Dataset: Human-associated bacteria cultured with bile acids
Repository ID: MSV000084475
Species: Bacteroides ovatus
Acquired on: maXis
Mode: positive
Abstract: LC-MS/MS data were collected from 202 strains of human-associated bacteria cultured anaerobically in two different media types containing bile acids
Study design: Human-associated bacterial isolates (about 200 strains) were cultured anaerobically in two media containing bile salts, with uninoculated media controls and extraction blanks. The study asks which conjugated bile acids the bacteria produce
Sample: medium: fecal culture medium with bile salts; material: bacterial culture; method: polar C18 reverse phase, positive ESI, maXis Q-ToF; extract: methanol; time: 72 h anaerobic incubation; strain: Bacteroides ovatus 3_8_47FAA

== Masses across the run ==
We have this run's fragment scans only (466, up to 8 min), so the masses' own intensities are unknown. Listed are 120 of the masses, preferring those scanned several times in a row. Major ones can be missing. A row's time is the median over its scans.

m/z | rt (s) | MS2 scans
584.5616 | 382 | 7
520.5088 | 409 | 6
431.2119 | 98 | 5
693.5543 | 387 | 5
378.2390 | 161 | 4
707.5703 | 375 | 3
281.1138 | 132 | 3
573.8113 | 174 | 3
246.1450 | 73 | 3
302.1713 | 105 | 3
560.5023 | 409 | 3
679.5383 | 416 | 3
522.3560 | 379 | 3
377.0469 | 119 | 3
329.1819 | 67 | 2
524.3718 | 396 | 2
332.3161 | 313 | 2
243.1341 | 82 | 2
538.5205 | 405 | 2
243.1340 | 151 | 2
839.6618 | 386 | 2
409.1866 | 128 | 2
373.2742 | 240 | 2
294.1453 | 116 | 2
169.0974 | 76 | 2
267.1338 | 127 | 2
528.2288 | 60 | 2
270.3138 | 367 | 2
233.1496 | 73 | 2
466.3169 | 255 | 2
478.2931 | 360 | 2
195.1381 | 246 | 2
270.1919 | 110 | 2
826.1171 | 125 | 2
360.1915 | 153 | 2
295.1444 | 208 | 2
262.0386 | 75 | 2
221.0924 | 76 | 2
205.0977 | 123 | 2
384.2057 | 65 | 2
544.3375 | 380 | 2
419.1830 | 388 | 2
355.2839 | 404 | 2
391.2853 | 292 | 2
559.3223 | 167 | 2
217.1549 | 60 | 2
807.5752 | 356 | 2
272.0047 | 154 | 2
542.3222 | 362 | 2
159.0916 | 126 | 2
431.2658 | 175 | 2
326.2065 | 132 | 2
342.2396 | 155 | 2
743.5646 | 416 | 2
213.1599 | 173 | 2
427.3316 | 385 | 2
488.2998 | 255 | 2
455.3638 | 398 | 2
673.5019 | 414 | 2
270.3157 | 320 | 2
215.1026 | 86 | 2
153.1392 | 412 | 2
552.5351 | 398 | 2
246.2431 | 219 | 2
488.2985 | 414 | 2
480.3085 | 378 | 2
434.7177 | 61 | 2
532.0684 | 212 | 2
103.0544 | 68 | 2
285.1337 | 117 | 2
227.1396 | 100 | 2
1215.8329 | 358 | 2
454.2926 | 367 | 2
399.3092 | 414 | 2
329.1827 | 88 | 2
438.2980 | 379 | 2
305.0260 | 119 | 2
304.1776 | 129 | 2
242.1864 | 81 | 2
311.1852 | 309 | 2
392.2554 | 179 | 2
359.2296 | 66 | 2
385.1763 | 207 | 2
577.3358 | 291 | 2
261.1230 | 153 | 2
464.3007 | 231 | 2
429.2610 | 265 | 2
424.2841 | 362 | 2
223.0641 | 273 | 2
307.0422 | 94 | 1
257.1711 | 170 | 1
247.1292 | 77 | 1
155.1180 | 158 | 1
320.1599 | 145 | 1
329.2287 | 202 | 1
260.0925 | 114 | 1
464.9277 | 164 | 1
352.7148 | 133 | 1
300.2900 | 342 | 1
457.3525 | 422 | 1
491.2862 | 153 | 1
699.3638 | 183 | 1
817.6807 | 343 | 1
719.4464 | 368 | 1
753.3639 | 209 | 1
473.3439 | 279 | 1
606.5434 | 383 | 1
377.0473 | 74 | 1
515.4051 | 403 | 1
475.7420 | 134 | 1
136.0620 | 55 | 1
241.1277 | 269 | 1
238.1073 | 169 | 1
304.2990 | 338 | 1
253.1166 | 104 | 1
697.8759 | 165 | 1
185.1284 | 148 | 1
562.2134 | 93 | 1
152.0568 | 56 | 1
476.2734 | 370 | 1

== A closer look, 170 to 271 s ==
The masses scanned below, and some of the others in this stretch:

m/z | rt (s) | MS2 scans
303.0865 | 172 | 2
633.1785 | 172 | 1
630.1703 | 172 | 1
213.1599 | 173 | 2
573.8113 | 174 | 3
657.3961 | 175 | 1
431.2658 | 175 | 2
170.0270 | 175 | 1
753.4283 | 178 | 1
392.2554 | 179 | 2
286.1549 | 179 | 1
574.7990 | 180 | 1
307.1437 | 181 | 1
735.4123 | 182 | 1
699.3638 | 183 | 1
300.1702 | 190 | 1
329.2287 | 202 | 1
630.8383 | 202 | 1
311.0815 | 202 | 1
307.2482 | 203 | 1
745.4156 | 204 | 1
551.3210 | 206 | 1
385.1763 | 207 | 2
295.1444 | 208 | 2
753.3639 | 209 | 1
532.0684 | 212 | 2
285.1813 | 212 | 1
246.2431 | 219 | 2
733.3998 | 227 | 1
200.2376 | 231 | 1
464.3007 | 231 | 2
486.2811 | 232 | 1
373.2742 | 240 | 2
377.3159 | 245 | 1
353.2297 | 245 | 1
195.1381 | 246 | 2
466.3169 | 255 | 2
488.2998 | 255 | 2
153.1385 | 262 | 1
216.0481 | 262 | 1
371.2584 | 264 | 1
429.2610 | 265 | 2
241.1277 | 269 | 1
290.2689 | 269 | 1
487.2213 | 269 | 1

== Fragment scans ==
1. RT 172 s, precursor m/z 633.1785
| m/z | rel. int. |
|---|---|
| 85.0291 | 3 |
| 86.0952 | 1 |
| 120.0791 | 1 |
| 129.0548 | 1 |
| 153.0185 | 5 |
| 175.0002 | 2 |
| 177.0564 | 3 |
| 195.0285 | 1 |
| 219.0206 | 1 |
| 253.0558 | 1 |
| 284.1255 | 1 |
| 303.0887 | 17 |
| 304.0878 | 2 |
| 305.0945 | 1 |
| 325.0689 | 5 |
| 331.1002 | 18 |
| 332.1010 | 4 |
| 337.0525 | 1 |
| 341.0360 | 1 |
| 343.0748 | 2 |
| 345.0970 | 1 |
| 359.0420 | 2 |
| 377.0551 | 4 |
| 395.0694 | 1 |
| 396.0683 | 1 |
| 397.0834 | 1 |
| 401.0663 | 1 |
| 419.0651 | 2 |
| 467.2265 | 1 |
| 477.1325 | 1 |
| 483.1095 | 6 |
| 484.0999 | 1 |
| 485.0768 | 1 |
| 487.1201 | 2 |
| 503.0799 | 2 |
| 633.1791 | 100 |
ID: [M+Na]+ of C28H34O15; probably Hesperidin, COc1ccc(C2CC(=O)c3c(O)cc(OC4OC(COC5OC(C)C(O)C(O)C5O)C(O)C(O)C4O)cc3O2)cc1O or a near isomer.
Structure candidates for C28H34O15 [M+Na]+, most likely first: Hesperidin, COc1ccc(C2CC(=O)c3c(O)cc(OC4OC(COC5OC(C)C(O)C(O)C5O)C(O)C(O)C4O)cc3O2)cc1O, p=30%; Neohesperidin, COc1ccc(C2CC(=O)c3c(O)cc(OC4OC(CO)C(O)C(O)C4OC4OC(C)C(O)C(O)C4O)cc3O2)cc1O, p=10%; COc1cc(C2CC(=O)c3c(O)cc(OC4OC(CO)C(O)C(O)C4OC4OC(C)C(O)C(O)C4O)cc3O2)ccc1O, p=4%; none of these, p=56%
Annotated peaks: 85.0291 C4H5O2+; 129.0548 C6H9O3+; 153.0185 C7H5O4+; 175.0002 C7H4NaO4+; 195.0285 C9H7O5+; 253.0558 C8H13O9+; 325.0689 C16H14NaO6+; 331.1002 C12H20NaO9+; 337.0525 C13H14NaO9+; 345.0970 C18H17O7+; 483.1095 C19H24NaO13+; 487.1201 C22H24NaO11+; 503.0799 C21H20NaO13+; 633.1791 precursor

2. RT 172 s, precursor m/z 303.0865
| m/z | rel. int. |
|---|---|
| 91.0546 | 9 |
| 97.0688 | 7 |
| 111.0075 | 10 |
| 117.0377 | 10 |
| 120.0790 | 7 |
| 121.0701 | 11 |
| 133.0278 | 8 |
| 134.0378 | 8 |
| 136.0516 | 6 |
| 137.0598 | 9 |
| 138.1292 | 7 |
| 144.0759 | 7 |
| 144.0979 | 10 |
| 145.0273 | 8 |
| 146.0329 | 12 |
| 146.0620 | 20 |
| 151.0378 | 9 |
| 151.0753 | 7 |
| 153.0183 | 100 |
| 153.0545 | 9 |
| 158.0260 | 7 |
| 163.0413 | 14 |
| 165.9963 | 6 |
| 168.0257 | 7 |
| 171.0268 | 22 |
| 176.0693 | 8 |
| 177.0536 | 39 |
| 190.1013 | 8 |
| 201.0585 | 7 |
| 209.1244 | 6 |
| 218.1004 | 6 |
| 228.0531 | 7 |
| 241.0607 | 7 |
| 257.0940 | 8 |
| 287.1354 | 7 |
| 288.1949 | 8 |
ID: The ion is C16H15O6+. May be an in-source fragment.

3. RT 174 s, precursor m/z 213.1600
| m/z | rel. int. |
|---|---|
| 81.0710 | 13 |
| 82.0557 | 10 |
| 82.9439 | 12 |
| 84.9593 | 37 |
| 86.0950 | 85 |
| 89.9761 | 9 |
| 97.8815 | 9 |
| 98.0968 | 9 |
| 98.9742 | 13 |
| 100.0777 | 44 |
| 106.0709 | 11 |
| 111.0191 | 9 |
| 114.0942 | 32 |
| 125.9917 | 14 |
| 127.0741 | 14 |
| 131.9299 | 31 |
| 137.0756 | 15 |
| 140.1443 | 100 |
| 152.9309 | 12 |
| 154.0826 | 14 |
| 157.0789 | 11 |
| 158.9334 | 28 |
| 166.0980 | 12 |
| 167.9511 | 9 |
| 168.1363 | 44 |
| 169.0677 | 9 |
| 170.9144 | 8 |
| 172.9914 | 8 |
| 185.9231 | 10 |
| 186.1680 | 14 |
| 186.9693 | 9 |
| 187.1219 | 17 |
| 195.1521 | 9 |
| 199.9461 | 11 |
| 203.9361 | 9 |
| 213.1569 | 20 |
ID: The ion is C11H21N2O2+. Much of the strong signal is not assigned to this ion.

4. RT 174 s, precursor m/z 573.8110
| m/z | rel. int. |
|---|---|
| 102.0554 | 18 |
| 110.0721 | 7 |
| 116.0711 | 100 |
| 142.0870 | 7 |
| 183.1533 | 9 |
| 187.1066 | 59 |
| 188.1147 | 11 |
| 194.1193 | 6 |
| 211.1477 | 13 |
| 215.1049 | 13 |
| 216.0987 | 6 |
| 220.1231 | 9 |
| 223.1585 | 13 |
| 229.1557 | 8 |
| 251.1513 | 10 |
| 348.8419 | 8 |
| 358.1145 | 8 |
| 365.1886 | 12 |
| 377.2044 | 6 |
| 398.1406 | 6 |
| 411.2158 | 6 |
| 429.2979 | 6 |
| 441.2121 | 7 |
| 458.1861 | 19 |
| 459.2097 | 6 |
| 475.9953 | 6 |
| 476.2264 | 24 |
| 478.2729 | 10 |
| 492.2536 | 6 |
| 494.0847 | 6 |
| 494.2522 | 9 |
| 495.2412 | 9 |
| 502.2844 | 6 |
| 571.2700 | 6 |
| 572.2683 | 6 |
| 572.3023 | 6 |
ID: Small ions: 142.0870 C7H12NO2+, 116.0711 C5H10NO2+, 102.0554 C4H8NO2+.

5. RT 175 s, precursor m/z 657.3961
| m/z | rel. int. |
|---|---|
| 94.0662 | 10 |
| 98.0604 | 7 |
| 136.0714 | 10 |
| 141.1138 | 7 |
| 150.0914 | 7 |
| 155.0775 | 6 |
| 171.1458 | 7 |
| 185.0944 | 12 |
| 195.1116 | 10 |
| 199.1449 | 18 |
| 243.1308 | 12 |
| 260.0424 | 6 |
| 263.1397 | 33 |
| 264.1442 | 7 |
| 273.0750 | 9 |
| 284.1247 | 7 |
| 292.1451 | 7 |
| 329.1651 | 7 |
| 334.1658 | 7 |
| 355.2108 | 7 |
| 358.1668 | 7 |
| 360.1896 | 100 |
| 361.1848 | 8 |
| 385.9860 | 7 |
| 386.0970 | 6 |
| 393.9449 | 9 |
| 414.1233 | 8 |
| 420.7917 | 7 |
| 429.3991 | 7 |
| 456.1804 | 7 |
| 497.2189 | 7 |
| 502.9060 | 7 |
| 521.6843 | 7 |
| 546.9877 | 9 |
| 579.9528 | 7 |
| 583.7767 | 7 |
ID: Best ion formula, uncertain: C34H53N6O7+.
Structure candidates for C34H52N6O7 [M+H]+, most likely first: CC(C)C(N)C(=O)NC(C(=O)NC(C(=O)N1CCCC1C(=O)N1CCCC1C(=O)NC(Cc1ccccc1)C(=O)O)C(C)C)C(C)C, p=22%; none of these, p=78%
Annotated peaks: 94.0662 C6H8N+; 98.0604 C5H8NO+; 136.0714 C3H10N3O3+; 141.1138 C6H13N4+; 150.0914 C9H12NO+; 185.0944 C11H11N3+•; 199.1449 C10H19N2O2+; 243.1308 C6H19N4O6+; 260.0424 C10H6N5O4+; 263.1397 C14H19N2O3+; 284.1247 C12H18N3O5+; 292.1451 C18H18N3O+; 329.1651 C22H21N2O+

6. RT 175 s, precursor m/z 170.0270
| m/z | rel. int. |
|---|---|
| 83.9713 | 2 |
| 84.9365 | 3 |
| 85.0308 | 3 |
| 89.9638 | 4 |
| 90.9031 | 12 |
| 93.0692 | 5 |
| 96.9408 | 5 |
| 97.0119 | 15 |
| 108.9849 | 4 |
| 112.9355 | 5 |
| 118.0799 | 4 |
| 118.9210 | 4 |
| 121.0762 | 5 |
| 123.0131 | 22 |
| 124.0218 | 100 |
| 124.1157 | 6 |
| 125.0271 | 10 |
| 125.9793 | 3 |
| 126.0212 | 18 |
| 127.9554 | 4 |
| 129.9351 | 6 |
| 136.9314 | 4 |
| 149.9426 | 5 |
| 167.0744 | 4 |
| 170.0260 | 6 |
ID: Ion C7H8NO2S+, likely [M+H]+ of C7H7NO2S; structure open.
Annotated peaks: 123.0131 C6H5NS+•; 124.0218 C6H6NS+; 170.0260 precursor

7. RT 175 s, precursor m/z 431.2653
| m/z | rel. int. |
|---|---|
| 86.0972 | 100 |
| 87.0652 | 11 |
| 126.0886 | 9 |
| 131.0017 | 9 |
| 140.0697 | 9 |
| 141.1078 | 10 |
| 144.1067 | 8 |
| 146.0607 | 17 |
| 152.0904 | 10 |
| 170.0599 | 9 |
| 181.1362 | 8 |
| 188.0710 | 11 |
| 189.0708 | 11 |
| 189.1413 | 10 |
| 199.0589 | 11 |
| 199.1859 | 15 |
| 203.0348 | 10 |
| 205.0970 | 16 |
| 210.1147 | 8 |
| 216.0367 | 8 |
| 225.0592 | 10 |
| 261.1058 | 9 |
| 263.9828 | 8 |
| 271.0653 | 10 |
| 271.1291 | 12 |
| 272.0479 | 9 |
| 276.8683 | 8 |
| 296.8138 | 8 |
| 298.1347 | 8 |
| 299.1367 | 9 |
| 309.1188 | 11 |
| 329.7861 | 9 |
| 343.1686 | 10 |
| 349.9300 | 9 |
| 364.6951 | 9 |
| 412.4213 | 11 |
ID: Best ion formula, uncertain: C23H35N4O4+.
Annotated peaks: 86.0972 C5H12N+; 146.0607 C9H8NO+; 170.0599 C11H8NO+; 188.0710 C11H10NO2+; 189.0708 C15H9+; 199.0589 C7H9N3O4+•; 205.0970 C11H13N2O2+

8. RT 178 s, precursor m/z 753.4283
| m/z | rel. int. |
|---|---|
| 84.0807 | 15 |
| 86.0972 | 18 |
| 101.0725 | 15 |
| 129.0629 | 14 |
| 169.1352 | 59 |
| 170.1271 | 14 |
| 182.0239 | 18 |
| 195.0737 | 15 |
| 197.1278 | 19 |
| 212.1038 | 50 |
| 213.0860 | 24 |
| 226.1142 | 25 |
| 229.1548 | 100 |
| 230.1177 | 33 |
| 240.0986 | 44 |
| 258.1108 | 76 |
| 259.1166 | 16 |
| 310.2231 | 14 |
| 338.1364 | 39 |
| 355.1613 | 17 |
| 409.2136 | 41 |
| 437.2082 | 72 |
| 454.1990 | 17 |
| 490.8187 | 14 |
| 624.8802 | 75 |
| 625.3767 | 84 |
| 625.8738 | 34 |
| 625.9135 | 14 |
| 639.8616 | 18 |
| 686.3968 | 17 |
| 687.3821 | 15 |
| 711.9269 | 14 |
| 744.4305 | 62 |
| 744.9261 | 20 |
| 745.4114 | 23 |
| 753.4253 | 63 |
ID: Small ions: 86.0972 C5H12N+, 84.0807 C5H10N+.

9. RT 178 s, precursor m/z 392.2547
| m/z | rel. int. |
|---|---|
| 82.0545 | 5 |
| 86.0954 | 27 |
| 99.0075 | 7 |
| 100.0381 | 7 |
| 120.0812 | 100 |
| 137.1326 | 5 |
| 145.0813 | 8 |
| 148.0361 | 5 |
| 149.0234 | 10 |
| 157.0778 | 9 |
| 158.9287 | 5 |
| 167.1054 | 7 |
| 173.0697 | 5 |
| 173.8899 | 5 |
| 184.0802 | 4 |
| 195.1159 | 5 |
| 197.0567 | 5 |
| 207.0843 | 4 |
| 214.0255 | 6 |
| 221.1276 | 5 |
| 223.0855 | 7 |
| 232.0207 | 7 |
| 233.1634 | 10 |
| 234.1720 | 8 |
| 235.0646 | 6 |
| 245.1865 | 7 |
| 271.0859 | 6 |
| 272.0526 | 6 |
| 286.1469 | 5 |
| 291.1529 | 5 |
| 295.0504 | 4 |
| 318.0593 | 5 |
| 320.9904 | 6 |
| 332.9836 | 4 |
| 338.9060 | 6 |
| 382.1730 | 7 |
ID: Ion C21H34N3O4+, likely [M+H]+ of C21H33N3O4; structure open.
Structure candidates for C21H33N3O4 [M+H]+, most likely first: Phe-Ile-Leu, CCC(C)C(NC(=O)C(N)Cc1ccccc1)C(=O)NC(CC(C)C)C(=O)O, p=11%; Leu-Phe-Leu, CC(C)CC(N)C(=O)NC(Cc1ccccc1)C(=O)NC(CC(C)C)C(=O)O, p=11%; Ile-Phe-Leu, CCC(C)C(N)C(=O)NC(Cc1ccccc1)C(=O)NC(CC(C)C)C(=O)O, p=8%; Phe-Ile-Ile, CCC(C)C(NC(=O)C(NC(=O)C(N)Cc1ccccc1)C(C)CC)C(=O)O, p=7%; Leu-Phe-Ile, CCC(C)C(NC(=O)C(Cc1ccccc1)NC(=O)C(N)CC(C)C)C(=O)O, p=6%; none of these, p=57%
Annotated peaks: 99.0075 C4H3O3+; 120.0812 C8H10N+; 137.1326 C10H17+; 148.0361 C3H6N3O4+; 149.0234 C8H5O3+; 195.1159 C15H15+; 197.0567 C8H9N2O4+; 221.1276 C12H17N2O2+; 245.1865 C12H25N2O3+

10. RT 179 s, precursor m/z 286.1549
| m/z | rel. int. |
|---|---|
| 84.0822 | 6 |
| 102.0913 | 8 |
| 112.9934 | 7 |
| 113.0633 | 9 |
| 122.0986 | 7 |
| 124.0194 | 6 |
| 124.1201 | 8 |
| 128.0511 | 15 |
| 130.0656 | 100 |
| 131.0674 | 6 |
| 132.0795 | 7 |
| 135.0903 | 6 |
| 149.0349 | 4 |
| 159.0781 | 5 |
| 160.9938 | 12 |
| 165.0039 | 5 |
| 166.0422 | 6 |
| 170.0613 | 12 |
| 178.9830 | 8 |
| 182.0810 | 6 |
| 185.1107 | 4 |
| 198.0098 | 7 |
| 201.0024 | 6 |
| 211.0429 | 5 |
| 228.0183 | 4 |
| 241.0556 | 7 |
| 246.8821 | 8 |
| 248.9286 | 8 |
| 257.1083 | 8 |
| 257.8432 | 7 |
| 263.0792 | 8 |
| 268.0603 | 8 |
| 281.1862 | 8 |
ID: Ion C16H20N3O2+, likely [M+H]+ of C16H19N3O2; structure open.
Annotated peaks: 102.0913 C5H12NO+; 130.0656 C9H8N+; 149.0349 C7H5N2O2+

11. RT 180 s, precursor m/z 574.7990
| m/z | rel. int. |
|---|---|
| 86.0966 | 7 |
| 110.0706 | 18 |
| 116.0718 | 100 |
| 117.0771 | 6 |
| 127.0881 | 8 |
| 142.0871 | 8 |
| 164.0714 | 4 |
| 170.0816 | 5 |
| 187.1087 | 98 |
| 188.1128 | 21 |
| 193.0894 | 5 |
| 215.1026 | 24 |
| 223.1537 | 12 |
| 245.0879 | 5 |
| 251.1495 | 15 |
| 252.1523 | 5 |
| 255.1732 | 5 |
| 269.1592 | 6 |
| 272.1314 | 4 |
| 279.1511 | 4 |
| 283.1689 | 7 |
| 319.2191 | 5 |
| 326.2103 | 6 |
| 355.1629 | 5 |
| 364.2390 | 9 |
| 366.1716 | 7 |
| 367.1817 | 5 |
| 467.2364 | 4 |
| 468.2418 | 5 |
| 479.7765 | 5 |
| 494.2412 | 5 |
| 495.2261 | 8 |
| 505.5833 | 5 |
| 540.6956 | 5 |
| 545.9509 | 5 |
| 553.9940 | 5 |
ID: Small ions: 170.0816 C8H12NO3+, 142.0871 C7H12NO2+, 110.0706 C5H8N3+, 86.0966 C5H12N+.

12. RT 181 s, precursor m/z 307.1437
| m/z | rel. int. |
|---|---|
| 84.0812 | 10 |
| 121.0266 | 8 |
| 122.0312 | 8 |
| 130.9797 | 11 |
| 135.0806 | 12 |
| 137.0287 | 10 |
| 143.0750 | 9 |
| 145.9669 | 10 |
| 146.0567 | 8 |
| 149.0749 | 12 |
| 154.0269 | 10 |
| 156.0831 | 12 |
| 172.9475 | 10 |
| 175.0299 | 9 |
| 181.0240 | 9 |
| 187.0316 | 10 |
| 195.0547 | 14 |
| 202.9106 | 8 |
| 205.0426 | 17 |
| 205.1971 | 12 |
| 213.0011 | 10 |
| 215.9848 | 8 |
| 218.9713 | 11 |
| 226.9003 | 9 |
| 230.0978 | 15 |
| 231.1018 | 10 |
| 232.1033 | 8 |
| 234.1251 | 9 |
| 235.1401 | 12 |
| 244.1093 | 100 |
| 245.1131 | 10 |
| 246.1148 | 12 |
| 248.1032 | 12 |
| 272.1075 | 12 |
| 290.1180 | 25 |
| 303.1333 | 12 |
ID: Best ion formula, uncertain: C19H19N2O2+. This scan alone may not settle the call. Much of the strong signal is not assigned to this ion.

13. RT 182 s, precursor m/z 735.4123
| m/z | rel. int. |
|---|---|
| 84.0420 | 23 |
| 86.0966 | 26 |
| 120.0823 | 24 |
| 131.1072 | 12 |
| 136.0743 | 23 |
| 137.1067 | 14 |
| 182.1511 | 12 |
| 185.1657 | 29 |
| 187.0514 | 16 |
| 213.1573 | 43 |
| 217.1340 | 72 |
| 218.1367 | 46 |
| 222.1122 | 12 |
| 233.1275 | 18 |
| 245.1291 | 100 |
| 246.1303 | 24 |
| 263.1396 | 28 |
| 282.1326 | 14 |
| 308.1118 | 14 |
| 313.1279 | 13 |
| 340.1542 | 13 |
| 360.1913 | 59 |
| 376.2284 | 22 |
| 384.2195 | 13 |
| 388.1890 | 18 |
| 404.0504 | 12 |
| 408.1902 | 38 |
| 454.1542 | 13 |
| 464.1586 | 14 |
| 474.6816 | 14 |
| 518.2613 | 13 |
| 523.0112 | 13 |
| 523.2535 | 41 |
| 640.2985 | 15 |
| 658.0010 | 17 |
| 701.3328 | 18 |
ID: Best ion formula, uncertain: C39H55N6O8+. This scan alone may not settle the call.
Structure candidates for C39H54N6O8 [M+H]+, most likely first: CC(C)CC(N)C(=O)NC(C(=O)NC(Cc1ccc(O)cc1)C(=O)N1CCCC1C(=O)NC(Cc1ccccc1)C(=O)N1CCCC1C(=O)O)C(C)C, p=20%; none of these, p=80%
Annotated peaks: 86.0966 C5H12N+; 131.1072 C7H15O2+; 136.0743 C6H8N4+•; 137.1067 C8H13N2+; 185.1657 C10H21N2O+; 187.0514 C10H7N2O2+; 217.1340 C13H17N2O+; 222.1122 C12H16NO3+; 245.1291 C14H17N2O2+; 263.1396 C14H19N2O3+; 313.1279 C15H21O7+; 360.1913 C19H26N3O4+; 376.2284 C25H30NO2+; 464.1586 C23H22N5O6+; 518.2613 C25H36N5O7+

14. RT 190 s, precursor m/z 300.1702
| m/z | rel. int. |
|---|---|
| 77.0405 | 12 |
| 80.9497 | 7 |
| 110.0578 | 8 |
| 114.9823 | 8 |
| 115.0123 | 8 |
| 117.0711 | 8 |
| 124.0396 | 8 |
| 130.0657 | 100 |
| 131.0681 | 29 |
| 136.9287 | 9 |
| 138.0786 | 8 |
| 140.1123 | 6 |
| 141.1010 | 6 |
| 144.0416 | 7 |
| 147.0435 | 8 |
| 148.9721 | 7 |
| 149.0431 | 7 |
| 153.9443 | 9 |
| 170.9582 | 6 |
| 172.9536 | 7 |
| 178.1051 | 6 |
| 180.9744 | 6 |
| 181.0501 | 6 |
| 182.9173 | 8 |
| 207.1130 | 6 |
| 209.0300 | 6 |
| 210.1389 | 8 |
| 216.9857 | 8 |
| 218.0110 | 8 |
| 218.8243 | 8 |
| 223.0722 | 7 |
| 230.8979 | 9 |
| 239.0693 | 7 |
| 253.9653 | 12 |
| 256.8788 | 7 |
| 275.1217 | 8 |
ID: Ion C17H22N3O2+, likely [M+H]+ of C17H21N3O2; structure open.
Annotated peaks: 124.0396 C6H6NO2+; 130.0657 C9H8N+; 147.0435 C9H7O2+; 207.1130 C11H15N2O2+

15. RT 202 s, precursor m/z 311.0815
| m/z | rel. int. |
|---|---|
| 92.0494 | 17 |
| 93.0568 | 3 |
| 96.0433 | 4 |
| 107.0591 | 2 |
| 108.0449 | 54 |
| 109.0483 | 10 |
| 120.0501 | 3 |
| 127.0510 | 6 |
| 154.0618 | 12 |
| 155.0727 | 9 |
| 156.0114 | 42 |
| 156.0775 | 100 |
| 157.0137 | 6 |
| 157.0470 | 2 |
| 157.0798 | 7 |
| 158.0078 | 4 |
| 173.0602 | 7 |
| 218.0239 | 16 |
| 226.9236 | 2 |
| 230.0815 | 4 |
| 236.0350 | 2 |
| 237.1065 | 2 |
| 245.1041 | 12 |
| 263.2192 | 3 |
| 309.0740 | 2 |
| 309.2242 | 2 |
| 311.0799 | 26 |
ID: [M+H]+ of C12H14N4O4S, probably Sulfadimethoxine, COc1cc(NS(=O)(=O)c2ccc(N)cc2)nc(OC)n1. Likely class: Benzene and substituted derivatives.
Structure candidates for C12H14N4O4S [M+H]+, most likely first: Sulfadimethoxine, COc1cc(NS(=O)(=O)c2ccc(N)cc2)nc(OC)n1, p=78%; sulphamoprine, COc1cc(OC)nc(NS(=O)(=O)c2ccc(N)cc2)n1, p=9%; Sulfadoxine, COc1ncnc(NS(=O)(=O)c2ccc(N)cc2)c1OC, p=5%; none of these, p=8%
Annotated peaks: 92.0494 C6H6N+ (*c1ccc(N)cc1); 108.0449 C6H6NO+; 127.0510 C5H7N2O2+; 154.0618 C6H8N3O2+ (*Nc1cc(OC)nc(OC)n1); 156.0114 C6H6NO2S+ (*S(=O)(=O)c1ccc(N)cc1); 156.0775 C6H10N3O2+ (*Nc1cc(OC)nc(OC)n1); 218.0239 C6H8N3O4S+ (*S(=O)(=O)Nc1cc(OC)nc(OC)n1); 245.1041 C12H13N4O2+

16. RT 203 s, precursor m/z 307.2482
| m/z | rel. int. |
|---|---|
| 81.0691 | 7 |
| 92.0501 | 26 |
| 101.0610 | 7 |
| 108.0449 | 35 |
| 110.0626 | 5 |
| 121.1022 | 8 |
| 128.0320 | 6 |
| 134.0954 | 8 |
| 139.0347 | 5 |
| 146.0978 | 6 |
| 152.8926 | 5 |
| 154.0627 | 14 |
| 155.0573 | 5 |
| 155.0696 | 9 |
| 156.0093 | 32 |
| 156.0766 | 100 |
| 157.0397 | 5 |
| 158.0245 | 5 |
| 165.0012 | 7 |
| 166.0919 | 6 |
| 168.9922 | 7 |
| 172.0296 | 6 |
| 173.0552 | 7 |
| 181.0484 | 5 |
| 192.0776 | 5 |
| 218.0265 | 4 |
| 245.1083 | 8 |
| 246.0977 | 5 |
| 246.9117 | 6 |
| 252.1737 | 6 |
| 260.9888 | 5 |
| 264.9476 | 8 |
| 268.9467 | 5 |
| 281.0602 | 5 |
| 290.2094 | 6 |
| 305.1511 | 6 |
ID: Small ions: 121.1022 C9H13+, 108.0449 C6H6NO+, 92.0501 C6H6N+, 81.0691 C6H9+.

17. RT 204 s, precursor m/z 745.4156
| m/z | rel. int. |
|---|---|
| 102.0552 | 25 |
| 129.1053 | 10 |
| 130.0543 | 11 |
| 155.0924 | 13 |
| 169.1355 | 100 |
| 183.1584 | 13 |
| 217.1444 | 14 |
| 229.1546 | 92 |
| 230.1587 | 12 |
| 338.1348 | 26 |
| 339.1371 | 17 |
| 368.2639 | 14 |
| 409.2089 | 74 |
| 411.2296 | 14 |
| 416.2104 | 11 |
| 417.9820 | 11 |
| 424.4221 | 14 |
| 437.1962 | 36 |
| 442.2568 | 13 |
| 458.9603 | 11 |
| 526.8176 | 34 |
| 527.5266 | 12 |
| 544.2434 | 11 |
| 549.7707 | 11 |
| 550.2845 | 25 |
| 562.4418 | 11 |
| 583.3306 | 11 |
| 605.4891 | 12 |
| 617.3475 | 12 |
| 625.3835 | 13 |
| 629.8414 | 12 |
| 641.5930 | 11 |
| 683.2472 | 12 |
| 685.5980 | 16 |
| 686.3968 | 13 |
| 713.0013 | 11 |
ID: Small ions: 155.0924 C6H11N4O+, 102.0552 C4H8NO2+.

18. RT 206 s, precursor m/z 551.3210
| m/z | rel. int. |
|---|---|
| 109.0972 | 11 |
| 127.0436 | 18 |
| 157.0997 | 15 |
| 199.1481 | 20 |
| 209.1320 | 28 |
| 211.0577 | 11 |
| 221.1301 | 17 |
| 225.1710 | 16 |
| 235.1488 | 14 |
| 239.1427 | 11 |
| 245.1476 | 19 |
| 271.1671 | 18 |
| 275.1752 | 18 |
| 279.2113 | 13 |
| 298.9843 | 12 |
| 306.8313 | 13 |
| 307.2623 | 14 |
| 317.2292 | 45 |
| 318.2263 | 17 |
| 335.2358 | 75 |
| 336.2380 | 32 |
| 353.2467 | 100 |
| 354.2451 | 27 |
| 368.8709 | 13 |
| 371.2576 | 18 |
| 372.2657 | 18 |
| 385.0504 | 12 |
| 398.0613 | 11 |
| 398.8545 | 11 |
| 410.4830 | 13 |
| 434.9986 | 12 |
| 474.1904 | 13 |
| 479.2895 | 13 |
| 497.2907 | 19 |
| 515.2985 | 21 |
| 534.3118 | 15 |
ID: Mass differences fit 2 H2O to 515.2985, 3 H2O to 497.2907, C6H12O6 to 371.2576.

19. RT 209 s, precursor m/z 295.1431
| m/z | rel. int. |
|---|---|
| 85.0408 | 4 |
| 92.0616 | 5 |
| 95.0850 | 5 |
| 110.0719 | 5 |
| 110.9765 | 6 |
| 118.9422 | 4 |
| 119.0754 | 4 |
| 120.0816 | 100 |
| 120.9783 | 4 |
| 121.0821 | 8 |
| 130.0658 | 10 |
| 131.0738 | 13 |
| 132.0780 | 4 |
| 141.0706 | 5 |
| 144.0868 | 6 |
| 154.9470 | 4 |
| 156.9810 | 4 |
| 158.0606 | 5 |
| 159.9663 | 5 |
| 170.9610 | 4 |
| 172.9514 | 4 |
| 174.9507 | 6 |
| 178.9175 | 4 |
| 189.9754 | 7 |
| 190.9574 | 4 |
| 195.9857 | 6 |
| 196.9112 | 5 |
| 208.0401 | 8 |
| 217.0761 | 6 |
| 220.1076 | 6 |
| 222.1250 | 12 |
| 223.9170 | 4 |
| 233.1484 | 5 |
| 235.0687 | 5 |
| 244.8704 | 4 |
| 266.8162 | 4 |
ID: Ion C18H19N2O2+, likely [M+H]+ of C18H18N2O2; structure open. This scan alone may not settle the call.
Annotated peaks: 95.0850 C7H11+; 120.0816 C8H10N+; 130.0658 C9H8N+; 131.0738 C9H9N+•; 141.0706 C11H9+; 158.0606 C10H8NO+; 217.0761 C15H9N2+

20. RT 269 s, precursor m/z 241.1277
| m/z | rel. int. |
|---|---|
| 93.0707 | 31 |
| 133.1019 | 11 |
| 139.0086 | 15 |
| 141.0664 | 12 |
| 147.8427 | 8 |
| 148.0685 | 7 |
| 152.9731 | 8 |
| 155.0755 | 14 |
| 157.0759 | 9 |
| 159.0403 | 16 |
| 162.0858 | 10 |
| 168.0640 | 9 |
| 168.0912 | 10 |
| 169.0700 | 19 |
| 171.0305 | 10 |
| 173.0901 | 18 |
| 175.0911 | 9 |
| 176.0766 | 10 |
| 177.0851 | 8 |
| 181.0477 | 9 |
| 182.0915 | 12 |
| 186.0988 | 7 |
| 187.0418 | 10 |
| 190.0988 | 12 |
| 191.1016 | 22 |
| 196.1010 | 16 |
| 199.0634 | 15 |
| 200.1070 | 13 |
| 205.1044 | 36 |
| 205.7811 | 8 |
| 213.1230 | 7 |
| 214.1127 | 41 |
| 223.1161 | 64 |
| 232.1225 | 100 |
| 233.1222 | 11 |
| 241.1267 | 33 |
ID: Small ions: 133.1019 C10H13+, 93.0707 C7H9+.

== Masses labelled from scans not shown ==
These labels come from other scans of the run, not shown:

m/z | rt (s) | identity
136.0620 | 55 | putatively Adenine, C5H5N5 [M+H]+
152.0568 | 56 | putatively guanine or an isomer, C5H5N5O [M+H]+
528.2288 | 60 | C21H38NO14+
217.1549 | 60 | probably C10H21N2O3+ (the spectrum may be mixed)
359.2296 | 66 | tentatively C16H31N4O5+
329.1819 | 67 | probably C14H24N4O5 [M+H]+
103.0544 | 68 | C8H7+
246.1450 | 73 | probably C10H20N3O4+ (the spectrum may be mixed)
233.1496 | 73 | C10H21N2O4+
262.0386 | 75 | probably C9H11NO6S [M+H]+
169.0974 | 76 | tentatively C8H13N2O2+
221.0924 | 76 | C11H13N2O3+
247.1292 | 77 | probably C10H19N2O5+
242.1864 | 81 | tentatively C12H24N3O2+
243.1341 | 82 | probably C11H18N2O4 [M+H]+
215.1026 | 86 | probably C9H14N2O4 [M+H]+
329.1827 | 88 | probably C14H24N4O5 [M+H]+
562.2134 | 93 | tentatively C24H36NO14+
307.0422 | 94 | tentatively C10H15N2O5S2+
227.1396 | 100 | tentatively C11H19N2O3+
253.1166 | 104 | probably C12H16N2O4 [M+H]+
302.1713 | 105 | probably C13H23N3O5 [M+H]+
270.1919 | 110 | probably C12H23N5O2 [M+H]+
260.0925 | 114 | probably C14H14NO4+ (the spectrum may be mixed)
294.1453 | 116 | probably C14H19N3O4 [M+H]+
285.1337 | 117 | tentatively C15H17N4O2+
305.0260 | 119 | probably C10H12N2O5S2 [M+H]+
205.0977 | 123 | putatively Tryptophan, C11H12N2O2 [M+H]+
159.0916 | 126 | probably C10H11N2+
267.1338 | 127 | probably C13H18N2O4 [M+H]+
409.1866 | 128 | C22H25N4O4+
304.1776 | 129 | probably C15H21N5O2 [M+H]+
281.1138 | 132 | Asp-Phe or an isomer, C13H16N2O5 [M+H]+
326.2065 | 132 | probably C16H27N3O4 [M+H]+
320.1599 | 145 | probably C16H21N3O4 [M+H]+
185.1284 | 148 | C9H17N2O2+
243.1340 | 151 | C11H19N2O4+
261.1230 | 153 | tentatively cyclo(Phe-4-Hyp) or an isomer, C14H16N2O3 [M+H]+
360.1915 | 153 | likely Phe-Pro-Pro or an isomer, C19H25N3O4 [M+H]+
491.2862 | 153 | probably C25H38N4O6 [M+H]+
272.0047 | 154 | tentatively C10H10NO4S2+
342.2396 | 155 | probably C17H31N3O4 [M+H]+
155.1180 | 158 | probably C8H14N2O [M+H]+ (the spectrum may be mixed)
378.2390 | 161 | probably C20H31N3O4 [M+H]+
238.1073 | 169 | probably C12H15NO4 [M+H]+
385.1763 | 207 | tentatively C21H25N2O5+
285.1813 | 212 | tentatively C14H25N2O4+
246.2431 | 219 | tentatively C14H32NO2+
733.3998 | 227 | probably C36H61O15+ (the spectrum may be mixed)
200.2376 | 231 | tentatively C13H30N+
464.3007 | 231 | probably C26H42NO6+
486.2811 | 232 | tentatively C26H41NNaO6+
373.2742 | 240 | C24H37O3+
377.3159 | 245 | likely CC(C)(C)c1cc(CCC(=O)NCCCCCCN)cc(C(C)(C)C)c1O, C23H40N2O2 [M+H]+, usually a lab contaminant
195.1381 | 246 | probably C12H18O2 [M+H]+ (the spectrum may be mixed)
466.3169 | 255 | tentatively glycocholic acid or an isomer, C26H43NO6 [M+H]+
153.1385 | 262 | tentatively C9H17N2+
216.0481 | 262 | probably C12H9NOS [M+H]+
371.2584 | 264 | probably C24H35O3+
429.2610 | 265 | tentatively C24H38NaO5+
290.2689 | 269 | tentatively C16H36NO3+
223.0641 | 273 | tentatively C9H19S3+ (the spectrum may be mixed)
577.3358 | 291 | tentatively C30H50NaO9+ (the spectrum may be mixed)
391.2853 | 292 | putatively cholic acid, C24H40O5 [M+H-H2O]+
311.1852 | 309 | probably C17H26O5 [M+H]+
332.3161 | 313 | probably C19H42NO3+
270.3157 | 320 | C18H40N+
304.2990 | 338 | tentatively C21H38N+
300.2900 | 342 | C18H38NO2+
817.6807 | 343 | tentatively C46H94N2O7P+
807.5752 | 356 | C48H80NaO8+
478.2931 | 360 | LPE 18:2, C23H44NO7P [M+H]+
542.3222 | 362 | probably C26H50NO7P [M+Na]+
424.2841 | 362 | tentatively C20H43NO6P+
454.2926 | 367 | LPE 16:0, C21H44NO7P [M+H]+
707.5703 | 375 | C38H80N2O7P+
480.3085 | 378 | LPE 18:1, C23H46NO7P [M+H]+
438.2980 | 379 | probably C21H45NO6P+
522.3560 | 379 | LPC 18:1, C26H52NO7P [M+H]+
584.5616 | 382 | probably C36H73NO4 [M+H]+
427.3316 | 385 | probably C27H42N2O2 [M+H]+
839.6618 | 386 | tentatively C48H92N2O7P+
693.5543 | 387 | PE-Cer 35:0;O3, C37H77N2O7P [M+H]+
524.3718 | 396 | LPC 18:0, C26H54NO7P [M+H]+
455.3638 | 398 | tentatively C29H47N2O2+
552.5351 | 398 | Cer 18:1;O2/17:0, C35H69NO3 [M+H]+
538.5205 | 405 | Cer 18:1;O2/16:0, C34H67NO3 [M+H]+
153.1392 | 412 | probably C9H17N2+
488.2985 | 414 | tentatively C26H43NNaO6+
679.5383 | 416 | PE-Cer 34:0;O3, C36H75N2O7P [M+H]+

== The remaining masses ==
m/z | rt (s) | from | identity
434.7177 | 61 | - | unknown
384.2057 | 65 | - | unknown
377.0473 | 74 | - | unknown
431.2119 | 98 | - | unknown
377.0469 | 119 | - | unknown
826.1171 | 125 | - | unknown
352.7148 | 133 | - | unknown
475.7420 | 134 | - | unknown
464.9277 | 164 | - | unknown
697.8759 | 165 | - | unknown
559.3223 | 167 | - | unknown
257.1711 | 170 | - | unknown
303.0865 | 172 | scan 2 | probably C16H15O6+
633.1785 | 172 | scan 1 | likely Hesperidin or an isomer, C28H34O15 [M+Na]+
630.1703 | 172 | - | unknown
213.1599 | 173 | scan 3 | probably C11H21N2O2+ (the spectrum may be mixed)
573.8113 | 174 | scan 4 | unknown
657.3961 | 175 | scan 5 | tentatively C34H53N6O7+
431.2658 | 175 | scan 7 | tentatively C23H35N4O4+
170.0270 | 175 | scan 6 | probably C7H7NO2S [M+H]+
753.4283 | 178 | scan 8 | unknown
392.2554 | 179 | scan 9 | probably C21H33N3O4 [M+H]+
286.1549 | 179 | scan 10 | probably C16H19N3O2 [M+H]+
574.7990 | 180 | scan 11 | unknown
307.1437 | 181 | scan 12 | tentatively C19H19N2O2+ (the spectrum may be mixed)
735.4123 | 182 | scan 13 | tentatively C39H55N6O8+
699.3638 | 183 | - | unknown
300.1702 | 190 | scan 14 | probably C17H21N3O2 [M+H]+
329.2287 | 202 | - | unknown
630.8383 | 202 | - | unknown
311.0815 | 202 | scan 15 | likely Sulfadimethoxine, C12H14N4O4S [M+H]+, often an added standard
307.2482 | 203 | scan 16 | unknown
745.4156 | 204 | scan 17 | unknown
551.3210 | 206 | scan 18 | unknown
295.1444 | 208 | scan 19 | probably C18H18N2O2 [M+H]+
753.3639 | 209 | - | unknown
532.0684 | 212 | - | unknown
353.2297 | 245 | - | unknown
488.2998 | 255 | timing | probably [M+Na]+ of the molecule that gives 466.3169 (tentatively glycocholic acid or an isomer)
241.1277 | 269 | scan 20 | unknown
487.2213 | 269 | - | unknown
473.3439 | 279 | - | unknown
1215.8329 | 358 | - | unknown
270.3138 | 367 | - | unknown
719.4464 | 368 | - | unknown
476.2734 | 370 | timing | probably [M+Na]+ of the molecule that gives 454.2926 (LPE 16:0)
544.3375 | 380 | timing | probably [M+Na]+ of the molecule that gives 522.3560 (LPC 18:1)
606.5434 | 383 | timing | probably [M+Na]+ of the molecule that gives 584.5616 (C36H73NO4)
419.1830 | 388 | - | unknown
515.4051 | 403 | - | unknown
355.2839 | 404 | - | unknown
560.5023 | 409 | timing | probably [M+Na]+ of the molecule that gives 538.5205 (Cer 18:1;O2/16:0)
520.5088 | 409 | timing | probably [M+H-H2O]+ of the molecule that gives 538.5205 (Cer 18:1;O2/16:0)
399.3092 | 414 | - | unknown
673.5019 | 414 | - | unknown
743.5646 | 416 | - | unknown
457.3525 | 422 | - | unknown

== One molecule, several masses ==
- At 255 s, 2 masses probably come from one molecule, tentatively glycocholic acid or an isomer (C26H43NO6): 466.3169 [M+H]+ and 488.2998 [M+Na]+.
- At 367 s, 2 masses probably come from one molecule, LPE 16:0 (C21H44NO7P): 454.2926 [M+H]+ and 476.2734 [M+Na]+.
- At 379 s, 2 masses probably come from one molecule, LPC 18:1 (C26H52NO7P): 522.3560 [M+H]+ and 544.3375 [M+Na]+.
- At 382 s, 2 masses probably come from one molecule, C36H73NO4: 584.5616 [M+H]+ and 606.5434 [M+Na]+.
- At 405 s, 3 masses probably come from one molecule, Cer 18:1;O2/16:0 (C34H67NO3): 538.5205 [M+H]+, 560.5023 [M+Na]+ and 520.5088 [M+H-H2O]+.